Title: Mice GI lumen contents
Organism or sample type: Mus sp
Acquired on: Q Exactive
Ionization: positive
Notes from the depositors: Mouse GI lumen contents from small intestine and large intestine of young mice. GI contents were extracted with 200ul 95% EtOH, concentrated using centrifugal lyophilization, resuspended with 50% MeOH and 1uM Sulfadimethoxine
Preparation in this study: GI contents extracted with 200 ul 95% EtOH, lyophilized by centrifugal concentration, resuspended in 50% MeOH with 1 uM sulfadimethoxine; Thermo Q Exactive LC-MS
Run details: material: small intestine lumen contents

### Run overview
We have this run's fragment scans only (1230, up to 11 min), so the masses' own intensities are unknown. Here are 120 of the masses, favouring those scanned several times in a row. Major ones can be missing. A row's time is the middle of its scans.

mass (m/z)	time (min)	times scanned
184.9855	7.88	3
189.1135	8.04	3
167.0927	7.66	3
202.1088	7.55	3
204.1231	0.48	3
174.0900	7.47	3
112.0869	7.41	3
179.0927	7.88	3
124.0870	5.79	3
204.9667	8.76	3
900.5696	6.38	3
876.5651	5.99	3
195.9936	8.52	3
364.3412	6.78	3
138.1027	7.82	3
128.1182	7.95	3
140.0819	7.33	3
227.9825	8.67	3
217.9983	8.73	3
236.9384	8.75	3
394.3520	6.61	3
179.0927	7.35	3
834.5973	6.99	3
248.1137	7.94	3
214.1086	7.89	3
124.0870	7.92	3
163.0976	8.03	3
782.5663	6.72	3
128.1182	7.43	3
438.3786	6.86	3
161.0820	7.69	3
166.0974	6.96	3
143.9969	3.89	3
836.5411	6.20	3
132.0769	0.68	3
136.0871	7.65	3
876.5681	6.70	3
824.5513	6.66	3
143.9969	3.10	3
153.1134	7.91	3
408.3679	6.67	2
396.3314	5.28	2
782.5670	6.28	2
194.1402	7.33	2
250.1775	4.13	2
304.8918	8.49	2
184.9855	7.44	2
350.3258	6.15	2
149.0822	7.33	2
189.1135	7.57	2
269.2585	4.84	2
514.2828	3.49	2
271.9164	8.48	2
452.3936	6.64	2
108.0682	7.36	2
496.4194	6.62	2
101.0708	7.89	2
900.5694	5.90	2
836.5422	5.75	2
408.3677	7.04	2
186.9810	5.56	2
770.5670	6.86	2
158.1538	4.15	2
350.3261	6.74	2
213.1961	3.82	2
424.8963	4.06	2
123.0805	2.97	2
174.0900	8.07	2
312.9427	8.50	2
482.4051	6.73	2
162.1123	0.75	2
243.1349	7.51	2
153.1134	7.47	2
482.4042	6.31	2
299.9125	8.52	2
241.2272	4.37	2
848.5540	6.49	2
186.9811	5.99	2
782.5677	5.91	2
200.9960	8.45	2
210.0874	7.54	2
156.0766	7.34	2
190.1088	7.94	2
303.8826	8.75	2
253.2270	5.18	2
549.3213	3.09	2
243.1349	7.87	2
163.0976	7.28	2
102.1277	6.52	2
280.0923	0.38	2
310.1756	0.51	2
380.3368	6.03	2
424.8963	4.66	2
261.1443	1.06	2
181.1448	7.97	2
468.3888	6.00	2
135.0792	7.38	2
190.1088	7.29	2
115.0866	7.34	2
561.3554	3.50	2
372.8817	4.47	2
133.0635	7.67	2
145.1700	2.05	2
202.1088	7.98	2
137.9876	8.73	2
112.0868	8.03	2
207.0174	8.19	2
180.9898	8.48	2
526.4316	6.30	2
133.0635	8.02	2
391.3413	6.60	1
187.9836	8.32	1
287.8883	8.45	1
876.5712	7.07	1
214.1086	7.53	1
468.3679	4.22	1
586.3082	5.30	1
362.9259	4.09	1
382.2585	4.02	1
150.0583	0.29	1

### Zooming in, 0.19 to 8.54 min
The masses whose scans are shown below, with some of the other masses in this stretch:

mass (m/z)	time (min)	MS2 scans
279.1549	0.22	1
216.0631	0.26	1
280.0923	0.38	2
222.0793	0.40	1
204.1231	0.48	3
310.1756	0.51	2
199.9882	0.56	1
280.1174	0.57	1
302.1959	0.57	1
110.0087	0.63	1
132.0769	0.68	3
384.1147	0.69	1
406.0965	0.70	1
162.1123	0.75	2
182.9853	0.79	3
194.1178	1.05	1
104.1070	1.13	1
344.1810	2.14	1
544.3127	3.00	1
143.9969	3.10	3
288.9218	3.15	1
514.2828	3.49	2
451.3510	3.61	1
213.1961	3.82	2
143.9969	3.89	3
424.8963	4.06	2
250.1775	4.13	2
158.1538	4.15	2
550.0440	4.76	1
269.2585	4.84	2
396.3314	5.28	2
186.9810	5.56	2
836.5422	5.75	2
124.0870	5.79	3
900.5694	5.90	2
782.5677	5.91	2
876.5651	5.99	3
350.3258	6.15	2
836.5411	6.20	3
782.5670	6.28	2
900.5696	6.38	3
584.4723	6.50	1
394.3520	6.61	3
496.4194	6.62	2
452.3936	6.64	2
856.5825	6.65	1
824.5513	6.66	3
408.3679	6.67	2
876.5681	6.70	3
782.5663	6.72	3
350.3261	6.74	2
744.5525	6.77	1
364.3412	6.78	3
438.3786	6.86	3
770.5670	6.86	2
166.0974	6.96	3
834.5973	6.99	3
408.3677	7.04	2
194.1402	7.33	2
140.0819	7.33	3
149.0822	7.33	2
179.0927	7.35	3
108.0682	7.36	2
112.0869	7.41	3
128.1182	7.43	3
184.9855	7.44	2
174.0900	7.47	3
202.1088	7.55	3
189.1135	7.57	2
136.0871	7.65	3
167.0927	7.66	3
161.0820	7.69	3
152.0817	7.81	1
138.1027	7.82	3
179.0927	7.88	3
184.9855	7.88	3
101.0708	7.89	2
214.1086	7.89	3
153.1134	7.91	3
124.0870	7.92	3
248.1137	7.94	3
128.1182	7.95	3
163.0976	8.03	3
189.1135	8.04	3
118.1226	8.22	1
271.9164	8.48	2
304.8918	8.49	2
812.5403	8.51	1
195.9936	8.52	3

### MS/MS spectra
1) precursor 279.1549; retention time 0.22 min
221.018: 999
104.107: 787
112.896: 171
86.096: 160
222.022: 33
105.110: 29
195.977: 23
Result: Fragments with one fitting formula: 104.107 C5H14NO+, 86.096 C5H12N+.

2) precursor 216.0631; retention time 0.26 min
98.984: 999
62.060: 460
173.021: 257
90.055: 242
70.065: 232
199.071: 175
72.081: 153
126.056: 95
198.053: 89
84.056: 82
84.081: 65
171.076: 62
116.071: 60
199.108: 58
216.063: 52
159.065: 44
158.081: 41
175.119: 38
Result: Likely glycerol-3-phosphoethanolamine, NCCOP(=O)(O)OCC(O)CO (C5H14NO6P, [M+H]+).
Peak assignments:
  m/z 62.060 C2H8NO+ loss of C3H7O5P
  m/z 70.065 C4H8N+
  m/z 72.081 C4H10N+ loss of CH5O6P
  m/z 84.081 C5H10N+
  m/z 90.055 C3H8NO2+ loss of C2H7O4P
  m/z 98.984 H4O4P+ loss of C5H11NO2
  m/z 116.071 C5H10NO2+
  m/z 173.021 C3H10O6P+ loss of C2H5N
  m/z 198.053 C5H13NO5P+ loss of H2O
  m/z 216.063 precursor
Structure candidates for C5H14NO6P [M+H]+, most likely first:
  glycerol-3-phosphoethanolamine, NCCOP(=O)(O)OCC(O)CO (0.80)
  something else (0.20)

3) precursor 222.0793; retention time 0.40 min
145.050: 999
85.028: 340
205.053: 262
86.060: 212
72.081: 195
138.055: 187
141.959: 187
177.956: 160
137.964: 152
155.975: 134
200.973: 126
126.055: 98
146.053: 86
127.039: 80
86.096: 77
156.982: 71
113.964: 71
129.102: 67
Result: Ion formula probably C8H16NO4S+. This ion alone may not settle the call.
Peak assignments:
  m/z 72.081 C4H10N+ loss of C4H6O4S
  m/z 85.028 C4H5O2+ loss of C4H11NO2S
  m/z 86.060 C4H8NO+ loss of C4H8O3S
  m/z 86.096 C5H12N+ loss of C3H4O4S
  m/z 113.964 C3NO2S+
  m/z 126.055 C6H8NO2+
  m/z 127.039 C6H7O3+
  m/z 138.055 C7H8NO2+
  m/z 145.050 C6H9O4+ loss of C2H7NS
  m/z 205.053 C8H13O4S+ loss of NH3

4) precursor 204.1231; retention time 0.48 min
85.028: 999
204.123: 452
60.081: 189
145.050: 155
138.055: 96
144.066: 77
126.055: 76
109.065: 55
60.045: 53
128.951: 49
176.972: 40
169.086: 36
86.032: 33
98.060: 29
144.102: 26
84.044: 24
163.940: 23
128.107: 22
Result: Tentatively Acetylcarnitine, CC(=O)OC(CC(=O)O)C[N+](C)(C)C or a related isomer (C9H18NO4, [M]+).
Peak assignments:
  m/z 60.045 C2H6NO+ loss of C7H12O3
  m/z 60.081 C3H10N+ loss of C6H8O4
  m/z 85.028 C4H5O2+ loss of C5H13NO2
  m/z 109.065 C7H9O+
  m/z 126.055 C6H8NO2+
  m/z 138.055 C7H8NO2+
  m/z 144.066 C6H10NO3+ loss of C3H8O
  m/z 145.050 C6H9O4+ loss of C3H9N
  m/z 204.123 precursor

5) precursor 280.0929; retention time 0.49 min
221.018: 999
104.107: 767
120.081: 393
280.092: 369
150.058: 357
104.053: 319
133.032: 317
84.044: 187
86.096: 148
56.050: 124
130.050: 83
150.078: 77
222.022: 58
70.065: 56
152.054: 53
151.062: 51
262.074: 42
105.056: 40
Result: [M+Na]+ of C8H20NO6P; best candidate, uncertain: Glycero-3-phosphocholine, C[N+](C)(C)CCOP(=O)([O-])OCC(O)CO.
Peak assignments:
  m/z 56.050 C3H6N+
  m/z 70.065 C4H8N+
  m/z 84.044 C4H6NO+
  m/z 86.096 C5H12N+ loss of C3H8NaO6P
  m/z 104.107 C5H14NO+ loss of C3H6NaO5P
  m/z 120.081 C8H10N+
  m/z 130.050 C5H8NO3+
  m/z 221.018 C5H11NaO6P+ loss of C3H9N
  m/z 280.092 precursor
Structure candidates for C8H20NO6P [M+Na]+, most likely first:
  Glycero-3-phosphocholine, C[N+](C)(C)CCOP(=O)([O-])OCC(O)CO (0.67)
  beta-glycerylphosphocholine, C[N+](C)(C)CCOP(=O)([O-])OC(CO)CO (0.13)
  something else (0.20)

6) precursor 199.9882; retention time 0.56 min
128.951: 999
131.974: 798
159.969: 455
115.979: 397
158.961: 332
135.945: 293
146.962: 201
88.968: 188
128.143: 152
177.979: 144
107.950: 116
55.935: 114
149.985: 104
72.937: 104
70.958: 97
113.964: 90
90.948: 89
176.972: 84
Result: Likely inorganic or metal-containing ion.

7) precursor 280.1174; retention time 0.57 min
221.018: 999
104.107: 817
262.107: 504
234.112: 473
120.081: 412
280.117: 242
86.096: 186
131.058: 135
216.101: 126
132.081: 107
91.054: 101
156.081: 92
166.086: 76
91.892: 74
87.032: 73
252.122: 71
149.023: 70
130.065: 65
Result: Composition C14H18NO5+; not identified further.
Peak assignments:
  m/z 86.096 C5H12N+ loss of C9H6O5
  m/z 91.054 C7H7+ loss of C7H11NO5
  m/z 120.081 C8H10N+ loss of C6H8O5
  m/z 130.065 C9H8N+ loss of C5H10O5
  m/z 132.081 C9H10N+ loss of C5H8O5
  m/z 149.023 C8H5O3+ loss of C6H13NO2
  m/z 156.081 C11H10N+ loss of C3H8O5
  m/z 166.086 C9H12NO2+ loss of C5H6O3
  m/z 216.101 C13H14NO2+ loss of CH2O2 + H2O
  m/z 234.112 C13H16NO3+ loss of CH2O2
  m/z 252.122 C13H18NO4+ loss of CO
  m/z 262.107 C14H16NO4+ loss of H2O
  m/z 280.117 precursor
Structure candidates for C14H19NO6 [M+H-H2O]+, most likely first:
  O=C(O)C(Cc1ccccc1)NCC(=O)C(O)C(O)CO (0.15)
  O=C(O)C(Cc1ccccc1)NCC1(O)OCC(O)C1O (0.07)
  something else (0.78)

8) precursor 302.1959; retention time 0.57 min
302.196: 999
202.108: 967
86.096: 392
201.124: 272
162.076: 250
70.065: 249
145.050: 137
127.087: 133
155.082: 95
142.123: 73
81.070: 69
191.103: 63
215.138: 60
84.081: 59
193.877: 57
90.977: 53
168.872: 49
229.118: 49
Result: Ion formula probably C15H28NO5+.
Peak assignments:
  m/z 70.065 C4H8N+
  m/z 81.070 C6H9+
  m/z 84.081 C5H10N+
  m/z 86.096 C5H12N+
  m/z 142.123 C8H16NO+ loss of C7H12O4
  m/z 145.050 C6H9O4+ loss of C9H19NO
  m/z 162.076 C6H12NO4+ loss of C9H16O
  m/z 202.108 C9H16NO4+ loss of C6H12O
  m/z 302.196 precursor
Structure candidates for C15H27NO5 [M+H]+, most likely first:
  CC1(C)CC(O)CC(C)(C)N1CCOC(=O)CCC(=O)O (0.20)
  CC1(C)CC(O)CC(C)(C)N1C(CCCC(=O)O)C(=O)O (in silico) (0.09)
  CC1(C)CC(O)CC(C)(C)N1CCOC(=O)CCOC=O (0.04)
  something else (0.67)

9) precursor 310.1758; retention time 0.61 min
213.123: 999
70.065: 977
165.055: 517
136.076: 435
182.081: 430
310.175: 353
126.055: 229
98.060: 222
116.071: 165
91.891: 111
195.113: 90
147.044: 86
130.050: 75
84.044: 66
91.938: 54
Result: [M+H]+ of C15H23N3O4; probably Pro-Pro-Pro, O=C(O)C1CCCN1C(=O)C1CCCN1C(=O)C1CCCN1 or a near isomer.
Peak assignments:
  m/z 70.065 C4H8N+
  m/z 84.044 C4H6NO+
  m/z 98.060 C5H8NO+
  m/z 116.071 C5H10NO2+ loss of C10H14N2O2
  m/z 126.055 C6H8NO2+ loss of C9H16N2O2
  m/z 130.050 C5H8NO3+ loss of C10H16N2O
  m/z 136.076 C8H10NO+ loss of C7H14N2O3
  m/z 147.044 C9H7O2+ loss of C6H17N3O2
  m/z 165.055 C9H9O3+ loss of C6H15N3O
  m/z 182.081 C9H12NO3+ loss of C6H12N2O
  m/z 195.113 C10H15N2O2+ loss of C5H9NO2
  m/z 213.123 C10H17N2O3+ loss of C5H7NO
  m/z 310.175 precursor

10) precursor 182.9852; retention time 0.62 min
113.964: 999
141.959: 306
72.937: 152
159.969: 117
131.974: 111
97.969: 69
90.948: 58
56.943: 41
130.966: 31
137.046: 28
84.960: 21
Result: Likely inorganic or metal-containing ion.

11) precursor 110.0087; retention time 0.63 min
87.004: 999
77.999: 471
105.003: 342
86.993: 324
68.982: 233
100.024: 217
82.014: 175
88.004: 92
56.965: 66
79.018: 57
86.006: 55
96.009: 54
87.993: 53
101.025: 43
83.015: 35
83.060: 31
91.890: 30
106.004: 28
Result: Likely magnesium adduct ion: MgC3H4NO2+.

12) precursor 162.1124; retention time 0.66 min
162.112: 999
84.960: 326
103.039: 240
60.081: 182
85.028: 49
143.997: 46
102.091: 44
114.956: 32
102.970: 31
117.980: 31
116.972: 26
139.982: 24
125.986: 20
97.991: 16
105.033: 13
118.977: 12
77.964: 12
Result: Composition C7H16NO3+; not identified further.
Peak assignments:
  m/z 60.081 C3H10N+ loss of C4H6O3
  m/z 85.028 C4H5O2+
  m/z 102.091 C5H12NO+ loss of C2H4O2
  m/z 103.039 C4H7O3+ loss of C3H9N
  m/z 162.112 precursor

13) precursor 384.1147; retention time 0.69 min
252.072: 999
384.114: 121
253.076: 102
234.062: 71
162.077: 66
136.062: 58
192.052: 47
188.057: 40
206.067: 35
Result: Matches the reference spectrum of S-N6-succinyladenosine. Formula C14H17N5O8, ion [M+H]+, structure O=C(O)CC(Nc1ncnc2c1ncn2C1OC(CO)C(O)C1O)C(=O)O.
Peak assignments:
  m/z 136.062 C5H6N5+ protonated adenine
  m/z 162.077 C7H8N5+
  m/z 188.057 C8H6N5O+ loss of C6H12O7
  m/z 192.052 C7H6N5O2+ loss of C7H12O6
  m/z 206.067 C8H8N5O2+ loss of C6H10O6
  m/z 234.062 C9H8N5O3+ loss of C5H10O5
  m/z 252.072 C9H10N5O4+ from *n1cnc2c(NC(CC(=O)O)C(=O)O)ncnc21
  m/z 384.114 precursor

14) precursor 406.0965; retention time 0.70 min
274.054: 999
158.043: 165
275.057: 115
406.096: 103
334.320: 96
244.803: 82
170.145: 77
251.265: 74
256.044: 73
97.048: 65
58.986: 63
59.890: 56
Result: Elutes with scan 13, and the two masses fit one molecule, C14H17N5O8, as [M+H]+ there and [M+Na]+ here. Likely S-N6-succinyladenosine, O=C(O)CC(Nc1ncnc2c1ncn2C1OC(CO)C(O)C1O)C(=O)O (C14H17N5O8, [M+Na]+). This ion alone may not settle the call.
Peak assignments:
  m/z 158.043 C5H5N5Na+
  m/z 274.054 C9H9N5NaO4+ loss of C5H8O4
  m/z 406.096 precursor

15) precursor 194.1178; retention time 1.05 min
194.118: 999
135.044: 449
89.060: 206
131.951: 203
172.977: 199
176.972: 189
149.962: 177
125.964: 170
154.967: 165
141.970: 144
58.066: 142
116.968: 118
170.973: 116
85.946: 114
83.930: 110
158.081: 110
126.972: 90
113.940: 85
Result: Composition C11H16NO2+; not identified further. A better scan would help confirm this. Much of the strong signal is not assigned to this ion.

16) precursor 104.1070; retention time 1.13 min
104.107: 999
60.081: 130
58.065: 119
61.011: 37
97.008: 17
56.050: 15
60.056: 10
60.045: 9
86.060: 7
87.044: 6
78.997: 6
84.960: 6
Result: Likely Choline, C[N+](C)(C)CCO (C5H14NO, [M]+).
Peak assignments:
  m/z 56.050 C3H6N+
  m/z 58.065 C3H8N+ dimethyliminium
  m/z 60.045 C2H6NO+ loss of C3H8
  m/z 60.081 C3H10N+ protonated trimethylamine
  m/z 104.107 precursor
Structure candidates for C5H14NO [M]+, most likely first:
  Choline, C[N+](C)(C)CCO (0.90)
  something else (0.10)

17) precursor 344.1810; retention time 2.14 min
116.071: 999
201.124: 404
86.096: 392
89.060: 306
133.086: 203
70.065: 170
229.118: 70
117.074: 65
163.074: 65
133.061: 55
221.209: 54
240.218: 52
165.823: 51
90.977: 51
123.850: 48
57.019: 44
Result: Tentatively Asp-Ile-Pro, CCC(C)C(NC(=O)C(N)CC(=O)O)C(=O)N1CCCC1C(=O)O or a related isomer (C15H25N3O6, [M+H]+).
Peak assignments:
  m/z 70.065 C4H8N+
  m/z 86.096 C5H12N+
  m/z 89.060 C4H9O2+
  m/z 116.071 C5H10NO2+
  m/z 133.061 C4H9N2O3+
  m/z 133.086 C6H13O3+
  m/z 163.074 C10H11O2+ loss of C5H15N3O4
  m/z 201.124 C9H17N2O3+ loss of C6H9NO3
  m/z 229.118 C10H17N2O4+ loss of C5H9NO2

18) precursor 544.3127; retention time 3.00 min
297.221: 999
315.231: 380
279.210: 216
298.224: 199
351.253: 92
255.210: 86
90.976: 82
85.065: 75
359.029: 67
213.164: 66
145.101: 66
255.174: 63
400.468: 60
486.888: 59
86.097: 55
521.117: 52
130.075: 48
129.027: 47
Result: Ion formula probably C27H46NO10+. A better scan would help confirm this.
Peak assignments:
  m/z 85.065 C5H9O+
  m/z 145.101 C11H13+
  m/z 213.164 C16H21+
  m/z 255.174 C18H23O+
  m/z 255.210 C19H27+
  m/z 279.210 C21H27+
  m/z 297.221 C21H29O+
  m/z 315.231 C21H31O2+
  m/z 351.253 C21H35O4+ loss of C6H11NO6
Structure candidates for C27H42O10 [M+NH4]+, most likely first:
  CC12CCC(O)CC1CCC1C2CCC2(C)C1CCC2(O)C(=O)COC1OC(C(=O)O)C(O)C(O)C1O (0.11)
  something else (0.89)

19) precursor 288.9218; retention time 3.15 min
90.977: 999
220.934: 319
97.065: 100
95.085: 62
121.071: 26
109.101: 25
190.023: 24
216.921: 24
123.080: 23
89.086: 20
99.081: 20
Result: Not annotated.

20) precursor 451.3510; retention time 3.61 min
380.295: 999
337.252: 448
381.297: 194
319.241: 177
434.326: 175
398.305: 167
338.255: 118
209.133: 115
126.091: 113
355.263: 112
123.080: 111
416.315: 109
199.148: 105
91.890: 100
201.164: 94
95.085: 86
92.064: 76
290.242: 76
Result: Precursor loses NH3 to 434.326. Tentative formulas, best first: C26H47N2O4+, score 0.71. Under C26H47N2O4+: fragment formulas: 434.326 C26H44NO4+, 416.315 C26H42NO3+, 398.305 C26H40NO2+, 380.295 C26H38NO+, 355.263 C24H35O2+, 337.252 C24H33O+, 319.241 C24H31+, 209.133 C16H17+, 201.164 C15H21+, 199.148 C15H19+, 126.091 C7H12NO+, 123.080 C8H11O+, 95.085 C7H11+. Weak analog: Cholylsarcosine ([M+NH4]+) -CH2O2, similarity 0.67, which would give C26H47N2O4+.

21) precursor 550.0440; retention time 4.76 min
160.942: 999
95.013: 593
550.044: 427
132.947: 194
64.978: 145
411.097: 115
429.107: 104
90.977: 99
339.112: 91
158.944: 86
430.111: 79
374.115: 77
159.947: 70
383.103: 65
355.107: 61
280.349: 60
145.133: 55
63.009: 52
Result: Fragments with one fitting formula: 145.133 C7H17N2O+, 95.013 C5H3O2+.

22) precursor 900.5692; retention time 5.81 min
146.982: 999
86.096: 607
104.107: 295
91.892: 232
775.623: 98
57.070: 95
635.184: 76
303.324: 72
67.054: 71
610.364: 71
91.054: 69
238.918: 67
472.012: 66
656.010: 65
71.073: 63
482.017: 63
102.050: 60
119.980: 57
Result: Ion formula probably C49H84NNaO10P+. This ion alone may not settle the call.
Peak assignments:
  m/z 57.070 C4H9+
  m/z 67.054 C5H7+
  m/z 86.096 C5H12N+
  m/z 91.054 C7H7+
  m/z 104.107 C5H14NO+
  m/z 146.982 C2H5NaO4P+
  m/z 610.364 C34H54NNaO5P+

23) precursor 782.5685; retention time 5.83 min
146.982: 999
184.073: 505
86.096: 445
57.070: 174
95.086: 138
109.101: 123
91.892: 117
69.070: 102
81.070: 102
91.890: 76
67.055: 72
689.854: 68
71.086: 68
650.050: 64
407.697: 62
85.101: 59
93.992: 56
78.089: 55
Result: C42H82NNaO8P+; most likely C42H82NO8P as [M+Na]+. No structure assigned.
Peak assignments:
  m/z 57.070 C4H9+
  m/z 67.055 C5H7+
  m/z 69.070 C5H9+
  m/z 71.086 C5H11+
  m/z 81.070 C6H9+
  m/z 85.101 C6H13+
  m/z 86.096 C5H12N+
  m/z 93.992 C4NO2+
  m/z 95.086 C7H11+
  m/z 109.101 C8H13+
  m/z 146.982 C2H5NaO4P+

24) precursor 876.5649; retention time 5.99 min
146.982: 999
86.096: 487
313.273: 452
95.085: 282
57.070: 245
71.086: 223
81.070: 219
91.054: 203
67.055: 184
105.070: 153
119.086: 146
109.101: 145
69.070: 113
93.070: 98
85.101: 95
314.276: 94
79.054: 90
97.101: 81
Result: Fragments with one fitting formula: 119.086 C9H11+, 109.101 C8H13+, 105.070 C8H9+, 97.101 C7H13+, 95.085 C7H11+, 93.070 C7H9+, 91.054 C7H7+, 86.096 C5H12N+, 85.101 C6H13+, 81.070 C6H9+, 79.054 C6H7+, 71.086 C5H11+, 69.070 C5H9+, 67.055 C5H7+, 57.070 C4H9+.

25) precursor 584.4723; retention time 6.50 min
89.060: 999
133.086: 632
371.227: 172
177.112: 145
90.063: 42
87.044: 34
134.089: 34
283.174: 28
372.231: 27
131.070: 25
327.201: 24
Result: Tentatively CCCCCCCCCCCCCCOCCOCCOCCOCCOCCOCCOCCOCCO or a related isomer (C30H62O9, [M+NH4]+).
Peak assignments:
  m/z 89.060 C4H9O2+
  m/z 133.086 C6H13O3+
  m/z 177.112 C8H17O4+
  m/z 371.227 C16H35O9+

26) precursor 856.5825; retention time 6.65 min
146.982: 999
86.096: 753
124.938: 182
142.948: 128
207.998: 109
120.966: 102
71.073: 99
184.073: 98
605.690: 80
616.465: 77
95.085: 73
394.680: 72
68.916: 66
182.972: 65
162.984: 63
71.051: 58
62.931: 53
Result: C48H84NNaO8P+; most likely C48H84NO8P as [M+Na]+. No structure assigned.
Peak assignments:
  m/z 86.096 C5H12N+
  m/z 95.085 C7H11+
  m/z 146.982 C2H5NaO4P+
  m/z 207.998 C3H8NNaO6P+

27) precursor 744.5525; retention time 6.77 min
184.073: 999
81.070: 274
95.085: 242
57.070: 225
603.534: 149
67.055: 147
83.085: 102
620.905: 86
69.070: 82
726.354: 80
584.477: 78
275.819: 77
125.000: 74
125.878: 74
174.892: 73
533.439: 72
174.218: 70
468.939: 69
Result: Ion formula probably C41H79NO8P+. Likely class: Glycerophospholipids.
Peak assignments:
  m/z 57.070 C4H9+
  m/z 67.055 C5H7+
  m/z 69.070 C5H9+
  m/z 81.070 C6H9+
  m/z 83.085 C6H11+
  m/z 95.085 C7H11+
  m/z 125.000 C2H6O4P+
  m/z 184.073 C5H15NO4P+
  m/z 603.534 C39H71O4+ loss of C2H8NO4P

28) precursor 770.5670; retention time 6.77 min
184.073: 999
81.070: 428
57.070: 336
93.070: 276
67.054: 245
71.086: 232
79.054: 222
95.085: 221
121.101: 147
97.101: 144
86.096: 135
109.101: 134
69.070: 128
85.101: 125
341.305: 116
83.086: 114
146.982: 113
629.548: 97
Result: Ion formula probably C43H81NO8P+. This ion alone may not settle the call.
Peak assignments:
  m/z 57.070 C4H9+
  m/z 67.054 C5H7+
  m/z 69.070 C5H9+
  m/z 71.086 C5H11+
  m/z 79.054 C6H7+
  m/z 81.070 C6H9+
  m/z 83.086 C6H11+
  m/z 85.101 C6H13+
  m/z 86.096 C5H12N+
  m/z 93.070 C7H9+
  m/z 95.085 C7H11+
  m/z 97.101 C7H13+
  m/z 109.101 C8H13+
  m/z 121.101 C9H13+
  m/z 184.073 C5H15NO4P+
  m/z 341.305 C21H41O3+

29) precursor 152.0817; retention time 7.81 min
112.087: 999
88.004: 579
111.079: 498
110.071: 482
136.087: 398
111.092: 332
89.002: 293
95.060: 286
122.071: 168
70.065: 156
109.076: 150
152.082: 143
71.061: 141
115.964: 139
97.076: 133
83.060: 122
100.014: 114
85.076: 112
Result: C7H10N3O+; most likely C7H9N3O as [M+H]+. No structure assigned.
Peak assignments:
  m/z 70.065 C4H8N+ loss of C3H2N2O
  m/z 71.061 C3H7N2+ loss of C4H3NO
  m/z 83.060 C4H7N2+ loss of C3H3NO
  m/z 85.076 C4H9N2+ loss of C3HNO
  m/z 95.060 C5H7N2+ loss of C2H3NO
  m/z 97.076 C5H9N2+ loss of C2HNO
  m/z 109.076 C6H9N2+ loss of HNCO
  m/z 110.071 C5H8N3+ loss of C2H2O
  m/z 122.071 C6H8N3+ loss of CH2O
  m/z 152.082 precursor

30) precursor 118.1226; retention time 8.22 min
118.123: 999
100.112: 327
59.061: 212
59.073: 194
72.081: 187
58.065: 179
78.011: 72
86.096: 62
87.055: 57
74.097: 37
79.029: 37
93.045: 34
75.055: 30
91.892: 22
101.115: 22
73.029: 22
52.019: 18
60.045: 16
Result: [M+H]+ of C6H15NO; best candidate, uncertain: N,N-Diethylethanolamine, CCN(CC)CCO.
Peak assignments:
  m/z 58.065 C3H8N+ loss of C3H8O
  m/z 60.045 C2H6NO+ loss of C4H10
  m/z 72.081 C4H10N+ loss of C2H6O
  m/z 74.097 C4H12N+ loss of C2H4O
  m/z 86.096 C5H12N+ loss of CH4O
  m/z 100.112 C6H14N+ loss of H2O
  m/z 118.123 precursor
Structure candidates for C6H15NO [M+H]+, most likely first:
  N,N-Diethylethanolamine, CCN(CC)CCO (0.59)
  something else (0.41)

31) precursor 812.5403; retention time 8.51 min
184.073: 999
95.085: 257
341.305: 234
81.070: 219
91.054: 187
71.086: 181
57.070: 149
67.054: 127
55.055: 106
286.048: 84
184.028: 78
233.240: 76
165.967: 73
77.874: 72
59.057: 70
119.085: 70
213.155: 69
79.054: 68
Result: Likely the lipid PS 38:4 (C44H78NO10P, [M+H]+). A better scan would help confirm this.
Peak assignments:
  m/z 55.055 C4H7+
  m/z 57.070 C4H9+
  m/z 67.054 C5H7+
  m/z 71.086 C5H11+
  m/z 79.054 C6H7+
  m/z 81.070 C6H9+
  m/z 91.054 C7H7+
  m/z 95.085 C7H11+
  m/z 119.085 C9H11+
  m/z 184.073 C5H15NO4P+
  m/z 286.048 C11H13NO6P+
  m/z 341.305 C21H41O3+

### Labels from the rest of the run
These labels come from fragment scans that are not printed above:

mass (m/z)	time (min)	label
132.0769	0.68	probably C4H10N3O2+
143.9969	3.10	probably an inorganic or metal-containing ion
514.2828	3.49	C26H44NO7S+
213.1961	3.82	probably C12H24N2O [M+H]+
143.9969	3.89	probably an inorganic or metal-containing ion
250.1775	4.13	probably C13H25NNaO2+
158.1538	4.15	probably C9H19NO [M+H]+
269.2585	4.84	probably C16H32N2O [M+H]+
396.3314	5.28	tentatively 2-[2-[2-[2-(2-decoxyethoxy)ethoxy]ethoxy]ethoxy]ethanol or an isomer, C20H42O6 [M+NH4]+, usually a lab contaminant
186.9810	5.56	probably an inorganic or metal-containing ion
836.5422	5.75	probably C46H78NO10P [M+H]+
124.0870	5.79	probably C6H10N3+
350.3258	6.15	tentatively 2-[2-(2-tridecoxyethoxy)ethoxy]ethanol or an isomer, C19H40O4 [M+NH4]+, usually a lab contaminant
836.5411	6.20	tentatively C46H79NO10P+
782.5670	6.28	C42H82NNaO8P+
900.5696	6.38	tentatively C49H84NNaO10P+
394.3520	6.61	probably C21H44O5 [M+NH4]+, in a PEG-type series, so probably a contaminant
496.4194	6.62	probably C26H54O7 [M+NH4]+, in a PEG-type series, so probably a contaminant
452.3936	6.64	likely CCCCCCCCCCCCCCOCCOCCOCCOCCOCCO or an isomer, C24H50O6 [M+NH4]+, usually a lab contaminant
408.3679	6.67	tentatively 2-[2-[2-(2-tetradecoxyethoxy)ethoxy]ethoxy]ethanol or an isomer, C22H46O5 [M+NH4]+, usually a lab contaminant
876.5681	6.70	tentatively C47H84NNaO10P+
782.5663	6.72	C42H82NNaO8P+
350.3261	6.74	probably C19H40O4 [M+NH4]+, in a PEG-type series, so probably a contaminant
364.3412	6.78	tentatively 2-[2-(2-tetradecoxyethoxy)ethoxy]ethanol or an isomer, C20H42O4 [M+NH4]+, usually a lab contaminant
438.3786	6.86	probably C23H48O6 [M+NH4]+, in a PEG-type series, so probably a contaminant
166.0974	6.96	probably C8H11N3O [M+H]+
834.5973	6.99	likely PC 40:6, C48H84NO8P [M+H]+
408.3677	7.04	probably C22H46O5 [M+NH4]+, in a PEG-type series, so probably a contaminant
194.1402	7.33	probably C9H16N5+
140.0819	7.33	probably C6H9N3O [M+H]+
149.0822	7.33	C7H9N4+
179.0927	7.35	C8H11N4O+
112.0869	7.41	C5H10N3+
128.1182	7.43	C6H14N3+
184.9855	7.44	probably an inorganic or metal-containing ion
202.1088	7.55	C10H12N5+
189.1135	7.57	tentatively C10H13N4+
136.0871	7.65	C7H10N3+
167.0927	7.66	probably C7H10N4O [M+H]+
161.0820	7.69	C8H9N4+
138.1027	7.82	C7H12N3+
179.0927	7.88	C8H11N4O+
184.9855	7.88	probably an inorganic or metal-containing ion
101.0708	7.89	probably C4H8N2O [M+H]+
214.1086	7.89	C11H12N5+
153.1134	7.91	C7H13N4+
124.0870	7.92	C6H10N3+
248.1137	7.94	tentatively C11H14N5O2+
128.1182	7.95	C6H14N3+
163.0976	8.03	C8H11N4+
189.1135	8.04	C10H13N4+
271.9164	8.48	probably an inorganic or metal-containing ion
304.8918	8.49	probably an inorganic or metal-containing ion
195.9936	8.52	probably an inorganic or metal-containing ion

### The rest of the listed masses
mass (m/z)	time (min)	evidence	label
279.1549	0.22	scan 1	unassigned
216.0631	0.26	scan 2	likely glycerol-3-phosphoethanolamine, C5H14NO6P [M+H]+
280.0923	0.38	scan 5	tentatively Glycero-3-phosphocholine, C8H20NO6P [M+Na]+
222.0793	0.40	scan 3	tentatively C8H16NO4S+
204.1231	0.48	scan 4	tentatively Acetylcarnitine or an isomer, C9H18NO4 [M]+
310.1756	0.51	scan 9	likely Pro-Pro-Pro or an isomer, C15H23N3O4 [M+H]+
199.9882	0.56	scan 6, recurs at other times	probably an inorganic or metal-containing ion (perhaps background, or a peak's tail)
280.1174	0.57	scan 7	C14H18NO5+
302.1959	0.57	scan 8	tentatively C15H28NO5+
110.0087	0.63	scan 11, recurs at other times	probably a magnesium adduct ion (perhaps background, or a peak's tail)
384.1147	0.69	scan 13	putatively S-N6-succinyladenosine, C14H17N5O8 [M+H]+
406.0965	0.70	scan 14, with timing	probably [M+Na]+ of the molecule that gives 384.1147 (putatively S-N6-succinyladenosine)
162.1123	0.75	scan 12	C7H16NO3+
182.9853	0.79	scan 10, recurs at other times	probably an inorganic or metal-containing ion (perhaps background, or a peak's tail)
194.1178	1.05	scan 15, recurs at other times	probably C11H16NO2+ (the spectrum may be mixed) (perhaps background, or a peak's tail)
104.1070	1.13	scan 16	likely Choline, C5H14NO [M]+
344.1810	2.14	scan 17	tentatively Asp-Ile-Pro or an isomer, C15H25N3O6 [M+H]+
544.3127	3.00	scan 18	tentatively C27H46NO10+
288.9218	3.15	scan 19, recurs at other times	unassigned (perhaps background, or a peak's tail)
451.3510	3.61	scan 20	unassigned
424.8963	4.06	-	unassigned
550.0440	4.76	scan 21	unassigned
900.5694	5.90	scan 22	tentatively C49H84NNaO10P+
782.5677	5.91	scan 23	probably C42H82NO8P [M+Na]+
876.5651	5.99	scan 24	unassigned
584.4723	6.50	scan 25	tentatively CCCCCCCCCCCCCCOCCOCCOCCOCCOCCOCCOCCOCCO or an isomer, C30H62O9 [M+NH4]+, usually a lab contaminant
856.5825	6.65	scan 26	probably C48H84NO8P [M+Na]+
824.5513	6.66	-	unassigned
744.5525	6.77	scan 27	tentatively C41H79NO8P+
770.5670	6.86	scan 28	tentatively C43H81NO8P+
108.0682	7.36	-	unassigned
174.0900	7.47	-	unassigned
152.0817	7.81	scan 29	probably C7H9N3O [M+H]+
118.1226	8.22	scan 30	tentatively N,N-Diethylethanolamine, C6H15NO [M+H]+, usually a lab contaminant
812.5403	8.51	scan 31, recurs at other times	likely PS 38:4, C44H78NO10P [M+H]+ (perhaps background, or a peak's tail)

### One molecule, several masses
- At 0.69 min, 2 masses probably come from one molecule, putatively S-N6-succinyladenosine (C14H17N5O8): 384.1147 [M+H]+ and 406.0965 [M+Na]+.